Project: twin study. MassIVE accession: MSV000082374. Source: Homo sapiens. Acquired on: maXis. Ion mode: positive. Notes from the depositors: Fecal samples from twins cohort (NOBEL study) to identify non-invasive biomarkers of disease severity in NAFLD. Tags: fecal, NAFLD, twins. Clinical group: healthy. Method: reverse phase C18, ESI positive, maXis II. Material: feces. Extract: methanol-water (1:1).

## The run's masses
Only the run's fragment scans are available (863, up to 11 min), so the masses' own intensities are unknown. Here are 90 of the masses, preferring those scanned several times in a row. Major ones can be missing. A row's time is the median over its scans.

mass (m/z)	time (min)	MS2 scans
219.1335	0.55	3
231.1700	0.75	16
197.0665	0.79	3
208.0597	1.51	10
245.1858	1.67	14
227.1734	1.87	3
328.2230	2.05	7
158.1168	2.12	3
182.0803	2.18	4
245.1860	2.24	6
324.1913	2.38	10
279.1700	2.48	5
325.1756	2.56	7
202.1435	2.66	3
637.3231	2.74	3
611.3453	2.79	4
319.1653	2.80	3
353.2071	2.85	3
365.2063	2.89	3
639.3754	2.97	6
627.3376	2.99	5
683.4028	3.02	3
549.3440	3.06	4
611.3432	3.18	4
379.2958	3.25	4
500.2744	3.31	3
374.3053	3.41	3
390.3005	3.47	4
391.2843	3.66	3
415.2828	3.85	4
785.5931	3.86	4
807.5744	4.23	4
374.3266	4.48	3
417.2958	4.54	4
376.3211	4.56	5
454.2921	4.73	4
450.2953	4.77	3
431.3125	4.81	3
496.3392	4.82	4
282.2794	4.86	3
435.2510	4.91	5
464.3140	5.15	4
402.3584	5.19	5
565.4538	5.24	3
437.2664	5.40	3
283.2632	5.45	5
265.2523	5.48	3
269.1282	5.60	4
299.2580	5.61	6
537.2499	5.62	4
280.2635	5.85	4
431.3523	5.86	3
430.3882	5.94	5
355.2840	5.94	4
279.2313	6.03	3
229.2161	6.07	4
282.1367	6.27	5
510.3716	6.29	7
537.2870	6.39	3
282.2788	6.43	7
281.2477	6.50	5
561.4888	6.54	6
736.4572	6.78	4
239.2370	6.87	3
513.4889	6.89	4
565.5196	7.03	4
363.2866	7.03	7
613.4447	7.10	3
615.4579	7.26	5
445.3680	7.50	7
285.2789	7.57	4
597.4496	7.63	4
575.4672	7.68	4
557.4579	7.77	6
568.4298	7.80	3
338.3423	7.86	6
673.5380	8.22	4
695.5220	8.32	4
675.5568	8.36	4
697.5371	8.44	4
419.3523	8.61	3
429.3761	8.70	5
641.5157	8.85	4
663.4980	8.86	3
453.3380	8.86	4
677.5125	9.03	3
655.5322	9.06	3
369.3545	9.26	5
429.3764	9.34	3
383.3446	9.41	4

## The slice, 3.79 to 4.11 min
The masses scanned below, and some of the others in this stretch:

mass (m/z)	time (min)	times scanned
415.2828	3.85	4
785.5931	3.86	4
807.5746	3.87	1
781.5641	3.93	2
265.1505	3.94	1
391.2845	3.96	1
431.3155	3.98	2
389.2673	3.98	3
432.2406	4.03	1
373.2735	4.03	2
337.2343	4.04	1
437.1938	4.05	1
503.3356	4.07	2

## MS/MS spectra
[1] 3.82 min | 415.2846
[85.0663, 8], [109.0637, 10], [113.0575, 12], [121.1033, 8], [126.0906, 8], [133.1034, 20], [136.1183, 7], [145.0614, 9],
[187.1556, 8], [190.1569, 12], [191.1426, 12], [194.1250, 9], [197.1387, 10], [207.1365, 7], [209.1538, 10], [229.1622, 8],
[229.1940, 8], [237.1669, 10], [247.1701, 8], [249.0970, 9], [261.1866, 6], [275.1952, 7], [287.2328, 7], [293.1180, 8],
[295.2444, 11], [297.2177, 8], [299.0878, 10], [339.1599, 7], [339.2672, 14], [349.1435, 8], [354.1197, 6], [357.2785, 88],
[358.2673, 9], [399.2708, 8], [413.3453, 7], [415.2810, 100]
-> Best ion formula, uncertain: C26H39O4+.
Annotated peaks:
- m/z 415.2810 C26H39O4+ precursor
- m/z 357.2785 C24H37O2+
- m/z 339.2672 C24H35O+
- m/z 229.1940 C17H25+
- m/z 209.1538 C13H21O2+
- m/z 207.1365 C13H19O2+
- m/z 191.1426 C13H19O+
- m/z 109.0637 C7H9O+
Chance of each structure for C26H38O4 [M+H]+:
- Desoxycorticosterone pivalate, CC(C)(C)C(=O)OCC(=O)C1CCC2C3CCC4=CC(=O)CCC4(C)C3CCC12C, p=0.10
- CC(=O)OCC(C)C1=CCC2C3CC=C4CC(OC(C)=O)CCC4(C)C3CCC12C, p=0.04
- none of these, p=0.86

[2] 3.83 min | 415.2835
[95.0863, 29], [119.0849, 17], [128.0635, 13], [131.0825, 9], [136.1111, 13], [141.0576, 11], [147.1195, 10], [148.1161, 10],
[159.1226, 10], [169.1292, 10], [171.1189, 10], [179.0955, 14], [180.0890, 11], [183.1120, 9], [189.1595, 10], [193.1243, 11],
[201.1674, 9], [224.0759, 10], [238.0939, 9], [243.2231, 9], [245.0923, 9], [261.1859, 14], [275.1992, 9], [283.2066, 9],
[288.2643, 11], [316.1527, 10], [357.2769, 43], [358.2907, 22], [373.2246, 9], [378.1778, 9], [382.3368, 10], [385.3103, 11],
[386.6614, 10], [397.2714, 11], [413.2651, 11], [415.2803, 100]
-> Best ion formula, uncertain: C26H39O4+.

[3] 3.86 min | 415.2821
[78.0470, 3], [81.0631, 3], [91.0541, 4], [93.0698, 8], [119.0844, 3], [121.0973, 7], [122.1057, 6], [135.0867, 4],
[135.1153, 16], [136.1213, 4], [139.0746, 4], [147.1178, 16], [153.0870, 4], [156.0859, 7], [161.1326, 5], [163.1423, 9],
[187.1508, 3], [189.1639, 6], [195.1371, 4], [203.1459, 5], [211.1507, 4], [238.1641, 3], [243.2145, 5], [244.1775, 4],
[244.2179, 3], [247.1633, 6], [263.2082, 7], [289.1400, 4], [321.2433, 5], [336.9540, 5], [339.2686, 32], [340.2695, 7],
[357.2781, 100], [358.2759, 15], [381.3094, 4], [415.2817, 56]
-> C24H40NaO4+; most likely C24H40O4 as [M+Na]+. No structure assigned.
Annotated peaks:
- m/z 415.2817 C24H40NaO4+ precursor
- m/z 357.2781 C24H37O2+
- m/z 339.2686 C24H35O+
- m/z 321.2433 C20H33O3+
- m/z 289.1400 C15H22NaO4+
- m/z 189.1639 C14H21+
- m/z 161.1326 C12H17+
- m/z 135.1153 C10H15+
- m/z 93.0698 C7H9+
Chance of each structure for C24H40O4 [M+Na]+:
- Deoxycholic acid, CC(CCC(=O)O)C1CCC2C3CCC4CC(O)CCC4(C)C3CC(O)C12C, p=0.20
- 1beta,3alpha-Dihydroxy-5beta-cholan-24-oic Acid, CC(CCC(=O)O)C1CCC2C3CCC4CC(O)CC(O)C4(C)C3CCC12C, p=0.13
- CC(CCC(=O)O)C1CCC2C3CCC4CC(O)CCC4(C)C3C(O)CC12C, p=0.12
- 11beta,12beta-Dihydroxy-5beta-cholan-24-oic Acid, CC(CCC(=O)O)C1CCC2C3CCC4CCCCC4(C)C3C(O)C(O)C12C, p=0.10
- Avideoxycholic acid, CC(CCC(=O)O)C1C(O)CC2C3CCC4CC(O)CCC4(C)C3CCC21C, p=0.08
- none of these, p=0.37

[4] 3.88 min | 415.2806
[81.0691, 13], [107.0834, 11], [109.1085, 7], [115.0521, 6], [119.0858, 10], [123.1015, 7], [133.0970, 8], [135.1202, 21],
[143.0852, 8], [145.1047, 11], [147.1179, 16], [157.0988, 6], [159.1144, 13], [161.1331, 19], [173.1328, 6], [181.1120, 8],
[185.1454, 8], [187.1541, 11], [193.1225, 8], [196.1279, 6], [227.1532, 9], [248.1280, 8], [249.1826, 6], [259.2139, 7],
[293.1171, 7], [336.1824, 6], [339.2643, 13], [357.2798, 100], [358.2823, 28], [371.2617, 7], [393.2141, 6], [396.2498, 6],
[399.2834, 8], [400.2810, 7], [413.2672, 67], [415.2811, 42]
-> C24H40NaO4+; most likely C24H40O4 as [M+Na]+. No structure assigned.

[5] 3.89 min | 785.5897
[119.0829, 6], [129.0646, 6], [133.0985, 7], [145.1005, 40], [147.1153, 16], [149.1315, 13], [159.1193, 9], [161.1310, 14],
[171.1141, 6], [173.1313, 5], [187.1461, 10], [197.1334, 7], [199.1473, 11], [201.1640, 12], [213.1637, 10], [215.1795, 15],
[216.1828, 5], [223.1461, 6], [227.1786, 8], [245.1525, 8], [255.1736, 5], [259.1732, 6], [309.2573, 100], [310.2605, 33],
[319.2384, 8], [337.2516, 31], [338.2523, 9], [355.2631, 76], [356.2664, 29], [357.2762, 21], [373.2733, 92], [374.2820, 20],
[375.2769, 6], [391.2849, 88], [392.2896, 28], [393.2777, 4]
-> Comes out with scan 3, and the two masses fit one molecule, C24H40O4, as [M+Na]+ there and [2M+H]+ here. That would make the ion C48H81O8+.
Annotated peaks:
- m/z 393.2777 C27H37O2+
- m/z 391.2849 C24H39O4+
- m/z 374.2820 C24H38O3+•
- m/z 373.2733 C24H37O3+
- m/z 357.2762 C24H37O2+
- m/z 355.2631 C24H35O2+
- m/z 337.2516 C24H33O+
- m/z 309.2573 C23H33+
- m/z 255.1736 C18H23O+
- m/z 245.1525 C16H21O2+
- m/z 227.1786 C17H23+
- m/z 223.1461 C17H19+
- m/z 215.1795 C16H23+
- m/z 213.1637 C16H21+
- m/z 201.1640 C15H21+
- m/z 199.1473 C15H19+
- m/z 173.1313 C13H17+
- m/z 161.1310 C12H17+
- m/z 149.1315 C11H17+
- m/z 147.1153 C11H15+
- m/z 145.1005 C11H13+

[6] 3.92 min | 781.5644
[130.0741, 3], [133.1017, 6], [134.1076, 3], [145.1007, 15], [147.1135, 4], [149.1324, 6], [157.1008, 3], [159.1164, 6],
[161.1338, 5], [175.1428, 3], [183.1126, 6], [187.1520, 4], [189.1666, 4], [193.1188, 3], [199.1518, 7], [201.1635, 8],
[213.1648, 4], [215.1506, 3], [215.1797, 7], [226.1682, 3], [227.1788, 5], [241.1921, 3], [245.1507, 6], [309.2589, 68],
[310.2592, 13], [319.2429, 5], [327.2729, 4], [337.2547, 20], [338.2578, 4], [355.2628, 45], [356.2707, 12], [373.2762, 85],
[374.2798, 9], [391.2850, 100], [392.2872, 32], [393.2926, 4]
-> The ion is C48H77O8+.

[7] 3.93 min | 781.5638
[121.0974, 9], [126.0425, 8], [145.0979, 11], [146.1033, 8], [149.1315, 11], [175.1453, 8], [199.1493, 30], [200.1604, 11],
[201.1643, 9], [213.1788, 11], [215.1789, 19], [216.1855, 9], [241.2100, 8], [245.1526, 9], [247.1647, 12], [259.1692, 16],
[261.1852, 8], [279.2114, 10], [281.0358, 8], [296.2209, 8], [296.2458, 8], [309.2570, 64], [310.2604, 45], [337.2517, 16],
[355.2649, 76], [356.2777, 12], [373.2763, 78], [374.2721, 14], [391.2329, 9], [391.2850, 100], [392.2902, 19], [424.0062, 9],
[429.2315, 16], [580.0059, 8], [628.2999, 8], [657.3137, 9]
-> The ion is C48H77O8+. A better scan would help confirm this.

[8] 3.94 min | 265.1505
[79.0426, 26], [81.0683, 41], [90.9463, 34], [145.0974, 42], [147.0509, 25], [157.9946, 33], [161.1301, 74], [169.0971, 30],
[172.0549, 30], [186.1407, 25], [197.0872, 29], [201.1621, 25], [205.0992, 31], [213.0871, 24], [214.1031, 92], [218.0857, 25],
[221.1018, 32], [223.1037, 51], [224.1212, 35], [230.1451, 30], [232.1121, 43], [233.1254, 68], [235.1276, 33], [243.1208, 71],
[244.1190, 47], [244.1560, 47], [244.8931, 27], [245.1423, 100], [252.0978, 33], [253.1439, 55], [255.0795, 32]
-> Losses from the precursor: C3H6 to 223.1037, C5H8 to 197.0872.

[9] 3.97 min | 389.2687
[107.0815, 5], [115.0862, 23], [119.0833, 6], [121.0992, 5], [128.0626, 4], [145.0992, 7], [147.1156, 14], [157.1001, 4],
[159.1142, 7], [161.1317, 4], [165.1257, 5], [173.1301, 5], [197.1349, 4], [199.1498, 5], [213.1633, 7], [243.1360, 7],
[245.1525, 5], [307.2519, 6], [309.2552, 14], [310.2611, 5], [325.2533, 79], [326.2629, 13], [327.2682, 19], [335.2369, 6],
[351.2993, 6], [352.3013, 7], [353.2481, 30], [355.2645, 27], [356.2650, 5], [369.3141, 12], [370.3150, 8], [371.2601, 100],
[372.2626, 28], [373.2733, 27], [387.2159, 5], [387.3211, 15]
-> The ion is C24H37O4+. A better scan would help confirm this.

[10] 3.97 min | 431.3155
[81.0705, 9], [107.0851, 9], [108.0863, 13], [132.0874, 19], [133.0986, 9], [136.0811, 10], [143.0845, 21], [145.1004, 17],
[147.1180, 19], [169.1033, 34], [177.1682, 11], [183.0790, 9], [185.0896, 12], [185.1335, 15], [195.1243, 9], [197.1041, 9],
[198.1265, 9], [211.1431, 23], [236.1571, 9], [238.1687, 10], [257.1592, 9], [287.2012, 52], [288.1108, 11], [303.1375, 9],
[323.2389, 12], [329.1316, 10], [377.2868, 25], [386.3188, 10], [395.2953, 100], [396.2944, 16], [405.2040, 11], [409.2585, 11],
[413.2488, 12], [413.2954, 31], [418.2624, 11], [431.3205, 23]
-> The ion is C27H43O4+.

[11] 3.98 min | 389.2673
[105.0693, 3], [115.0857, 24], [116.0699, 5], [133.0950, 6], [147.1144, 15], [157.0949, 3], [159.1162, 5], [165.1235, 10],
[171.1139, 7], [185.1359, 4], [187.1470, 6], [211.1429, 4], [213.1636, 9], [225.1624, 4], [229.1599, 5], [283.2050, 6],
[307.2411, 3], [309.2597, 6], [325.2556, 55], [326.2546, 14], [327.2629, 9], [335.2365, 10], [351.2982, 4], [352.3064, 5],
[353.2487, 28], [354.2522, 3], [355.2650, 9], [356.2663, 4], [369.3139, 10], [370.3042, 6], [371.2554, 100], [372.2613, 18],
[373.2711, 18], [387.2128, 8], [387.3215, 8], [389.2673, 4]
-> The ion is C24H37O4+. A better scan would help confirm this.

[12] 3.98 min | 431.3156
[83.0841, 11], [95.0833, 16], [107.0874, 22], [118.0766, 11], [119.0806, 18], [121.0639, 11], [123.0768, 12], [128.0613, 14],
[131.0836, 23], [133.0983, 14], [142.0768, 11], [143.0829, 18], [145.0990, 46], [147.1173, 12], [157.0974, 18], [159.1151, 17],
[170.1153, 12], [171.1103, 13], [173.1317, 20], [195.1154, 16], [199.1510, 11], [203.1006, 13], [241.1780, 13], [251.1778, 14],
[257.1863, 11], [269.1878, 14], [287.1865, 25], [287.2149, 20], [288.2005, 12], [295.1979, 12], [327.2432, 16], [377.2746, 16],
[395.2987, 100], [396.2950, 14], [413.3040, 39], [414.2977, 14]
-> The ion is C27H43O4+. Some main peaks are unassigned, so the spectrum may be mixed.

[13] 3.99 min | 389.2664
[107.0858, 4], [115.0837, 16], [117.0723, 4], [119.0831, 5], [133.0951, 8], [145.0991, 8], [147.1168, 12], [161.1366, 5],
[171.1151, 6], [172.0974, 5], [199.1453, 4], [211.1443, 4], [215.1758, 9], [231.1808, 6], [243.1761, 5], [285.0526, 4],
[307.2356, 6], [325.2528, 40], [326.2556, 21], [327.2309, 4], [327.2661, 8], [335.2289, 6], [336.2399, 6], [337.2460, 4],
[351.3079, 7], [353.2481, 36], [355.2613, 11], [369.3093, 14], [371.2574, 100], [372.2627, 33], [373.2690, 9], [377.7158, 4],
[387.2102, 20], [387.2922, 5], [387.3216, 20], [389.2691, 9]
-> The ion is C24H37O4+. A better scan would help confirm this.
Annotated peaks:
- m/z 389.2691 C24H37O4+ precursor
- m/z 371.2574 C24H35O3+
- m/z 353.2481 C24H33O2+
- m/z 327.2661 C23H35O+
- m/z 327.2309 C22H31O2+
- m/z 325.2528 C23H33O+
- m/z 147.1168 C11H15+
Chance of each structure for C24H36O4 [M+H]+:
- 3,12-Diketocholanic acid, CC(CCC(=O)O)C1CCC2C3CCC4CC(=O)CCC4(C)C3CC(=O)C12C, p=0.22
- none of these, p=0.78

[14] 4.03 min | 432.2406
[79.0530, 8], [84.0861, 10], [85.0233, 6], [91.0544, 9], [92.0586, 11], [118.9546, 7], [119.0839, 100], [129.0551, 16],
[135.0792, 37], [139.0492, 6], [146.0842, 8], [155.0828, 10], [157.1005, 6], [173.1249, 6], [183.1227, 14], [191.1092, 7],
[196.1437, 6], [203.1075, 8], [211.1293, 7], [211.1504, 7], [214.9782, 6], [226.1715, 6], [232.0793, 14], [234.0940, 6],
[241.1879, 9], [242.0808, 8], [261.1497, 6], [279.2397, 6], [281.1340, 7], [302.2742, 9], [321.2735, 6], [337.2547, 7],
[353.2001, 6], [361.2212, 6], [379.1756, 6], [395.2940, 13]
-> Best ion formula, uncertain: C24H34NO6+. A better scan would help confirm this. Some main peaks are unassigned, so the spectrum may be mixed.

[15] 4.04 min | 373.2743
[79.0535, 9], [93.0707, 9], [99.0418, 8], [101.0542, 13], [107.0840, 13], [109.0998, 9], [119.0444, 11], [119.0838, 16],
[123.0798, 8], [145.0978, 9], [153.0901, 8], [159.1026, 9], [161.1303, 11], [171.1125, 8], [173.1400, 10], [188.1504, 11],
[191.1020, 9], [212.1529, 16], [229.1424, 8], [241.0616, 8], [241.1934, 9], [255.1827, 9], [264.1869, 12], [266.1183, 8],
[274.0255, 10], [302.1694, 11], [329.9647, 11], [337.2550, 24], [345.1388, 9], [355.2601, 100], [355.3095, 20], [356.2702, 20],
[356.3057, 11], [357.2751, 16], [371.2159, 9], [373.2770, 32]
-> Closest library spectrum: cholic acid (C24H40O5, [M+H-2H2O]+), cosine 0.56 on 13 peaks; too weak to name it. Low-mass fragments fit 79.0535 C6H7+.

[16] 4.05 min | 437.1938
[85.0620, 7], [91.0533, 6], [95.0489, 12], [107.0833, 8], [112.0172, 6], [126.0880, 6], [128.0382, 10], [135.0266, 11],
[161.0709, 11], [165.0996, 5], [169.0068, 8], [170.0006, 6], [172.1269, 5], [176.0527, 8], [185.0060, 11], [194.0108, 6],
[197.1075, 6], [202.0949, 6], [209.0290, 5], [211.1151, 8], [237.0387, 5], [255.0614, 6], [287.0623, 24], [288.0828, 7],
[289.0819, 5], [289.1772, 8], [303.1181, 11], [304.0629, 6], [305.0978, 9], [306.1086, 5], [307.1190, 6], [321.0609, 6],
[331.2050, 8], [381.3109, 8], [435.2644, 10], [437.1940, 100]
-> Best ion formula, uncertain: C24H30NaO6+. A better scan would help confirm this.

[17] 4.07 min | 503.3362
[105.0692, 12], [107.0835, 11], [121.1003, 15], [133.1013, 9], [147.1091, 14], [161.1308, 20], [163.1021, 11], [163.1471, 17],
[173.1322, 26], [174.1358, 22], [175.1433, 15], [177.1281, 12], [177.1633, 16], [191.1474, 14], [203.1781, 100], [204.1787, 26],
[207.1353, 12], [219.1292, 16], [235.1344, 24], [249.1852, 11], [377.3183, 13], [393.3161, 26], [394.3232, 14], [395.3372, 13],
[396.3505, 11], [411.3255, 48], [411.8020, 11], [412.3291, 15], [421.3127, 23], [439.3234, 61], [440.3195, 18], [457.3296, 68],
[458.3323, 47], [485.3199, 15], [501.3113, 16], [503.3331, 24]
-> The ion is C30H47O6+. A better scan would help confirm this.

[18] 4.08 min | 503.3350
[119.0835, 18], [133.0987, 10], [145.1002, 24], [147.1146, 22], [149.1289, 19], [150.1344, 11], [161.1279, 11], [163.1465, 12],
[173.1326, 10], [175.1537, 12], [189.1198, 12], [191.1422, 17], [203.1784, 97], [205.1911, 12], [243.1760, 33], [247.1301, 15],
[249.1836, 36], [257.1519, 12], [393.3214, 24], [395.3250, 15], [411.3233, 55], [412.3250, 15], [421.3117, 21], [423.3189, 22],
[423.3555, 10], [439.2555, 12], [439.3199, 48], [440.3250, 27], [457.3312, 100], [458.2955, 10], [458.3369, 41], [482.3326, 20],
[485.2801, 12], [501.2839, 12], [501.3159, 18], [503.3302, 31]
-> Likely Medicagenic acid, CC1(C)CCC2(C(=O)O)CCC3(C)C(=CCC4C5(C)CC(O)C(O)C(C)(C(=O)O)C5CCC43C)C2C1 or a close isomer (C30H46O6, [M+H]+).
Annotated peaks:
- m/z 503.3302 C30H47O6+ precursor
- m/z 457.3312 C29H45O4+
- m/z 440.3250 C29H44O3+•
- m/z 439.3199 C29H43O3+
- m/z 411.3233 C28H43O2+
- m/z 257.1519 C17H21O2+
- m/z 249.1836 C16H25O2+
- m/z 203.1784 C15H23+
- m/z 191.1422 C13H19O+
- m/z 173.1326 C13H17+
- m/z 163.1465 C12H19+
- m/z 145.1002 C11H13+
Chance of each structure for C30H46O6 [M+H]+:
- Medicagenic acid, CC1(C)CCC2(C(=O)O)CCC3(C)C(=CCC4C5(C)CC(O)C(O)C(C)(C(=O)O)C5CCC43C)C2C1, p=0.48
- CC1CCC2(C(=O)O)CCC3(C(=O)O)C(=CCC4C5(C)CC(O)C(O)C(C)(C)C5CCC43C)C2C1C, p=0.10
- CC1(C)CCC2(C(=O)O)CCC3(C)C(=CCC4C5(C)CCC(O)(O)C(C)(C(=O)O)C5CCC43C)C2C1, p=0.03
- none of these, p=0.39

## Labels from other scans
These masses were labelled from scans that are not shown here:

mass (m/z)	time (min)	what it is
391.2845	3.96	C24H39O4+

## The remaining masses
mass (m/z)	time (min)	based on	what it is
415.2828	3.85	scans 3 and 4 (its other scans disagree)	probably C24H40O4 [M+Na]+
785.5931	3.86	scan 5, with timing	probably [2M+H]+ of the molecule that gives 415.2828 (C24H40O4)
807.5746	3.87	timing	probably [2M+Na]+ of the molecule that gives 415.2828 (C24H40O4)
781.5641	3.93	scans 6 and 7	probably C48H77O8+
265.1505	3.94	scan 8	unlabelled
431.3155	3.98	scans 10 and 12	probably C27H43O4+
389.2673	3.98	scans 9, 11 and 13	probably C24H37O4+
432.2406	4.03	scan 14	tentatively C24H34NO6+ (the spectrum may be mixed)
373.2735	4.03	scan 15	unlabelled
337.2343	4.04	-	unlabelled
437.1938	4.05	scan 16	tentatively C24H30NaO6+
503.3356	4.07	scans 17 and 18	likely Medicagenic acid or an isomer, C30H46O6 [M+H]+

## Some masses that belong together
- At 3.85 min, 3 masses probably come from one molecule, C24H40O4: 415.2828 [M+Na]+, 785.5931 [2M+H]+ and 807.5746 [2M+Na]+.